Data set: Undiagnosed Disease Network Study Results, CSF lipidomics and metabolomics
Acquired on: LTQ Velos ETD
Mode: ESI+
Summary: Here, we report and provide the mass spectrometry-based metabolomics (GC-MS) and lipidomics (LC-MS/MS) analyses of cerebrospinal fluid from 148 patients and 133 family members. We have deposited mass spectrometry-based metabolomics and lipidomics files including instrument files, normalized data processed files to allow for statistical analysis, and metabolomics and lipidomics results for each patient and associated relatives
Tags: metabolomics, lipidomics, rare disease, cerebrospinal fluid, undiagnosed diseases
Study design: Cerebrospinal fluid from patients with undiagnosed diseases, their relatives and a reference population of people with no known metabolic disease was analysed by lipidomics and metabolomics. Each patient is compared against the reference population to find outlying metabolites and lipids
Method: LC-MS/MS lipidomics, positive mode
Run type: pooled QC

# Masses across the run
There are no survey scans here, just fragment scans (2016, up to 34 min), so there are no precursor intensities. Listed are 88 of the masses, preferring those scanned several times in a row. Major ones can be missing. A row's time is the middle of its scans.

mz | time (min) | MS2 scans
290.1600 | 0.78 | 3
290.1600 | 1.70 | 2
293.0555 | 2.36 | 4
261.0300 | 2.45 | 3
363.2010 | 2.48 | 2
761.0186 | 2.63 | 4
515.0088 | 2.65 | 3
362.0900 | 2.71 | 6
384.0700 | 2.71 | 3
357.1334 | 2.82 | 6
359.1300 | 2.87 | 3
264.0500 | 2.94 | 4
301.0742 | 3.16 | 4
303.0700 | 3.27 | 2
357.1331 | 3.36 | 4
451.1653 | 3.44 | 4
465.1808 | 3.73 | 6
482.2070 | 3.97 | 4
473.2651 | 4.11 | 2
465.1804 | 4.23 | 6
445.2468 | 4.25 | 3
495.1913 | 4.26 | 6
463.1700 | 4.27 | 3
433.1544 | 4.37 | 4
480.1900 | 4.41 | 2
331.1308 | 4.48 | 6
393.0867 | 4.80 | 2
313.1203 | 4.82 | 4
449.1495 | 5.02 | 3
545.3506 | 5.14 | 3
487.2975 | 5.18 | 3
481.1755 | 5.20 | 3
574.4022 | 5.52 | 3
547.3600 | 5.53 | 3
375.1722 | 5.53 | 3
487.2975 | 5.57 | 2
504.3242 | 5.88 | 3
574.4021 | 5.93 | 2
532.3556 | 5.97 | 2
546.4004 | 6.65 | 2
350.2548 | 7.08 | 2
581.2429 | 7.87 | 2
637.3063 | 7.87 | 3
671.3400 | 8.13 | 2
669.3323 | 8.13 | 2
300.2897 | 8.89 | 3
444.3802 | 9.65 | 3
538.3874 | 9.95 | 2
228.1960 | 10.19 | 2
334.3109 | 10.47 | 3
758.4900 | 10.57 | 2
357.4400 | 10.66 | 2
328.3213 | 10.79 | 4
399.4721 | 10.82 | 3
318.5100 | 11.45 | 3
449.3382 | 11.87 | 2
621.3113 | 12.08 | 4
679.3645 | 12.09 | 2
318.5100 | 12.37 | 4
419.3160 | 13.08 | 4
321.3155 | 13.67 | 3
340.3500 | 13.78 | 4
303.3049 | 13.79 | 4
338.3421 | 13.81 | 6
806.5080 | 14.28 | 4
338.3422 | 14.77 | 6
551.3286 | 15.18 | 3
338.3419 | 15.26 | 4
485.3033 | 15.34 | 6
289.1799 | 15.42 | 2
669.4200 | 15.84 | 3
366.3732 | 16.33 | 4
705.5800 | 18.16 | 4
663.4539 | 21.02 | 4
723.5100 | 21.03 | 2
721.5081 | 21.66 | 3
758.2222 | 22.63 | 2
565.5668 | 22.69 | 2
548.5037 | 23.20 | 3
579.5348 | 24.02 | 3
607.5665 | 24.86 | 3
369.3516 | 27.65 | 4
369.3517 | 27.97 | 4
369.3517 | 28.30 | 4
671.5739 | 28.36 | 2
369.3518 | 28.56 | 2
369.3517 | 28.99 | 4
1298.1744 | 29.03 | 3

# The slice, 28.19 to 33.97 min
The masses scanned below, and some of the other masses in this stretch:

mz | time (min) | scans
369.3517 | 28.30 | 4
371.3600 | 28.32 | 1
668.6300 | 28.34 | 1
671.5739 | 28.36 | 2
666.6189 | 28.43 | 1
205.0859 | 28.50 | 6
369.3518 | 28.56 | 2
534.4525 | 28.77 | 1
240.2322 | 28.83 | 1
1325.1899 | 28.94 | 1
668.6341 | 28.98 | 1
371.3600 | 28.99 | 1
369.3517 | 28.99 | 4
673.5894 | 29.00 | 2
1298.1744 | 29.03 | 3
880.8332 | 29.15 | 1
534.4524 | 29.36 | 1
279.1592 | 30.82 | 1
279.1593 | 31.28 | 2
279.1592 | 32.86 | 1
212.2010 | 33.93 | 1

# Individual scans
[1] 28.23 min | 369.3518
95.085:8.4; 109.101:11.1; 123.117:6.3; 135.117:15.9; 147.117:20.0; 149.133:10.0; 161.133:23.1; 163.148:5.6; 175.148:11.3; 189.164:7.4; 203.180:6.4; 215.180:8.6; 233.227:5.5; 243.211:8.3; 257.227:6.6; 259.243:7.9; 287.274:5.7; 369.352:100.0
Ion formula C27H45+; adduct and structure open.
Peak assignments:
369.352 = C27H45+ precursor
287.274 = C21H35+
259.243 = C19H31+
257.227 = C19H29+
243.211 = C18H27+
233.227 = C17H29+
215.180 = C16H23+
203.180 = C15H23+
189.164 = C14H21+
175.148 = C13H19+
163.148 = C12H19+
161.133 = C12H17+
149.133 = C11H17+
147.117 = C11H15+
135.117 = C10H15+
123.117 = C9H15+
109.101 = C8H13+
95.085 = C7H11+

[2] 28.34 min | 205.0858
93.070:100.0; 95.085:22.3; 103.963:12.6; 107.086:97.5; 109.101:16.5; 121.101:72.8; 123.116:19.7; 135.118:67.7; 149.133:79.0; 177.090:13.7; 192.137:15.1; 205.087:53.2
Ion formula C12H13O3+; adduct and structure open.
Peak assignments:
205.087 = C12H13O3+ precursor
121.101 = C9H13+
107.086 = C8H11+
93.070 = C7H9+

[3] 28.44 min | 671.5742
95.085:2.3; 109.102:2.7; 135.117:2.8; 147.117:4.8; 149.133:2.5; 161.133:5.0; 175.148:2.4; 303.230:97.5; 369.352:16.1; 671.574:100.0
Level 3: C45H76O2 | [M+Na]+ | CE 18:2 or isomer.
Peak assignments:
671.574 = C45H76NaO2+ precursor
369.352 = C27H45+
303.230 = C18H32NaO2+
161.133 = C12H17+

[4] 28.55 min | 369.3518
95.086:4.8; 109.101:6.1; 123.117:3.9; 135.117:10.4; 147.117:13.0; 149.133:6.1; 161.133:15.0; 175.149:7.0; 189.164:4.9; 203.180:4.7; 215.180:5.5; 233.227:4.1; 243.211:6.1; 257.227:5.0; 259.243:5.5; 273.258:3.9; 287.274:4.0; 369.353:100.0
Ion formula C27H45+; adduct and structure open.
Peak assignments:
369.353 = C27H45+ precursor
287.274 = C21H35+
273.258 = C20H33+
259.243 = C19H31+
257.227 = C19H29+
243.211 = C18H27+
233.227 = C17H29+
215.180 = C16H23+
203.180 = C15H23+
189.164 = C14H21+
175.149 = C13H19+
161.133 = C12H17+
149.133 = C11H17+
147.117 = C11H15+
135.117 = C10H15+
123.117 = C9H15+
109.101 = C8H13+
95.086 = C7H11+

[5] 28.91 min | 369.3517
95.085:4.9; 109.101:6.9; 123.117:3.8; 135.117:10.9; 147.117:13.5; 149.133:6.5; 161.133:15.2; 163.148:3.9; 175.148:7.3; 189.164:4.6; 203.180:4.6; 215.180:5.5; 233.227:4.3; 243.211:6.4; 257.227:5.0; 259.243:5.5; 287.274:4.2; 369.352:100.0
Ion formula C27H45+; adduct and structure open.
Peak assignments:
369.352 = C27H45+ precursor
287.274 = C21H35+
259.243 = C19H31+
257.227 = C19H29+
243.211 = C18H27+
233.227 = C17H29+
215.180 = C16H23+
203.180 = C15H23+
189.164 = C14H21+
175.148 = C13H19+
163.148 = C12H19+
161.133 = C12H17+
149.133 = C11H17+
147.117 = C11H15+
135.117 = C10H15+
123.117 = C9H15+
109.101 = C8H13+
95.085 = C7H11+

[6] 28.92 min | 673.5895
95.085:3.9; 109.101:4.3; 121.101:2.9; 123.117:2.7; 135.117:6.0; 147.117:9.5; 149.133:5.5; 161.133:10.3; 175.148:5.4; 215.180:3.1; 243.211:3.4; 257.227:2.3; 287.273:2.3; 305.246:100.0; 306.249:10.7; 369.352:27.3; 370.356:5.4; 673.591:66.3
Likely formula C45H78O2 ([M+Na]+, ion C45H78NaO2+).
Peak assignments:
673.591 = C45H78NaO2+ precursor
369.352 = C27H45+
305.246 = C18H34NaO2+
175.148 = C13H19+
161.133 = C12H17+
149.133 = C11H17+
147.117 = C11H15+
135.117 = C10H15+
109.101 = C8H13+

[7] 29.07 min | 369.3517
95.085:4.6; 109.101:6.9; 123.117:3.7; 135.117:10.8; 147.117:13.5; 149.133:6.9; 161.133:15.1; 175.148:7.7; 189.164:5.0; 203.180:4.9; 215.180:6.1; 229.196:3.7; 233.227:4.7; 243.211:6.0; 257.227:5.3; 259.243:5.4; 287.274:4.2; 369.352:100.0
Ion formula C27H45+; adduct and structure open.
Peak assignments:
369.352 = C27H45+ precursor
287.274 = C21H35+
259.243 = C19H31+
257.227 = C19H29+
243.211 = C18H27+
233.227 = C17H29+
229.196 = C17H25+
215.180 = C16H23+
203.180 = C15H23+
189.164 = C14H21+
175.148 = C13H19+
161.133 = C12H17+
149.133 = C11H17+
147.117 = C11H15+
135.117 = C10H15+
123.117 = C9H15+
109.101 = C8H13+
95.085 = C7H11+

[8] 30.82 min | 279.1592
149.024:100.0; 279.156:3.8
Likely formula C16H22O4 ([M+H]+, ion C16H23O4+).
Structure candidates for C16H22O4 [M+H]+, most likely first:
Dibutyl phthalate, CCCCOC(=O)c1ccccc1C(=O)OCCCC 0.34
Octyl hydrogen phthalate, CCCCCCCCOC(=O)c1ccccc1C(=O)O 0.06
Diisobutyl phthalate, CC(C)COC(=O)c1ccccc1C(=O)OCC(C)C 0.06
none of these 0.54
Peak assignments:
149.024 = C8H5O3+

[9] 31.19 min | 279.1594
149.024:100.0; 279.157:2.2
Likely formula C16H22O4 ([M+H]+, ion C16H23O4+). Likely class: Benzene and substituted derivatives.
Structure candidates for C16H22O4 [M+H]+, most likely first:
Dibutyl phthalate, CCCCOC(=O)c1ccccc1C(=O)OCCCC 0.34
Octyl hydrogen phthalate, CCCCCCCCOC(=O)c1ccccc1C(=O)O 0.06
Diisobutyl phthalate, CC(C)COC(=O)c1ccccc1C(=O)OCC(C)C 0.06
none of these 0.54
Peak assignments:
279.157 = C16H23O4+ precursor
149.024 = C8H5O3+

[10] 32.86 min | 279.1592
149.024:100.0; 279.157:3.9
Likely formula C16H22O4 ([M+H]+, ion C16H23O4+).
Structure candidates for C16H22O4 [M+H]+, most likely first:
Dibutyl phthalate, CCCCOC(=O)c1ccccc1C(=O)OCCCC 0.34
Octyl hydrogen phthalate, CCCCCCCCOC(=O)c1ccccc1C(=O)O 0.06
Diisobutyl phthalate, CC(C)COC(=O)c1ccccc1C(=O)OCC(C)C 0.06
none of these 0.54
Peak assignments:
279.157 = C16H23O4+ precursor
149.024 = C8H5O3+

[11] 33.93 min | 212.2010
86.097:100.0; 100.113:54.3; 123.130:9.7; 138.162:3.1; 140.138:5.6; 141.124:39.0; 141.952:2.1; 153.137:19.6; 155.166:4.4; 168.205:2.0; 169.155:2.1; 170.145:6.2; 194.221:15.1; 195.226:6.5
Ion formula C13H26NO+; adduct and structure open.
Peak assignments:
100.113 = C6H14N+
86.097 = C5H12N+

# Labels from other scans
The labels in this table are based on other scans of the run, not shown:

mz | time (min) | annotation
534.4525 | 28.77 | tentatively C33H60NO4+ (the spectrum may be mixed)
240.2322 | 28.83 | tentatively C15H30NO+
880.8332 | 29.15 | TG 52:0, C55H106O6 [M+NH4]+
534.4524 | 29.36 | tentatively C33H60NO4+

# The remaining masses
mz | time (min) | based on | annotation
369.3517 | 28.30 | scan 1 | C27H45+
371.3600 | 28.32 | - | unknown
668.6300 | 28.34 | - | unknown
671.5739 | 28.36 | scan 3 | tentatively CE 18:2 or an isomer, C45H76O2 [M+Na]+
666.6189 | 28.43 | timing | probably [M+NH4]+ of the molecule that gives 671.5739 (tentatively CE 18:2 or an isomer)
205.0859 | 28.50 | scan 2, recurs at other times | C12H13O3+ (perhaps background, or a peak's tail)
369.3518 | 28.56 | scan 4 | C27H45+
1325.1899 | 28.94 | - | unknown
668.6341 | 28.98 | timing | probably [M+NH4]+ of the molecule that gives 673.5894 (C45H78O2)
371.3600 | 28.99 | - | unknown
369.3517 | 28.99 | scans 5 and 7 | C27H45+
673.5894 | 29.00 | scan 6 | probably C45H78O2 [M+Na]+
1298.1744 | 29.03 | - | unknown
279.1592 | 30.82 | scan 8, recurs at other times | probably C16H22O4 [M+H]+ (perhaps background, or a peak's tail)
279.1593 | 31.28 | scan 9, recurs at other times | probably C16H22O4 [M+H]+ (perhaps background, or a peak's tail)
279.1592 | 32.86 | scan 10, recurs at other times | probably C16H22O4 [M+H]+ (perhaps background, or a peak's tail)
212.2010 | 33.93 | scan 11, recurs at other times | C13H26NO+ (perhaps background, or a peak's tail)

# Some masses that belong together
- At 28.36 min, 2 masses probably come from one molecule, tentatively CE 18:2 or an isomer (C45H76O2): 671.5739 [M+Na]+ and 666.6189 [M+NH4]+.
- At 29.00 min, 2 masses probably come from one molecule, C45H78O2: 673.5894 [M+Na]+ and 668.6341 [M+NH4]+.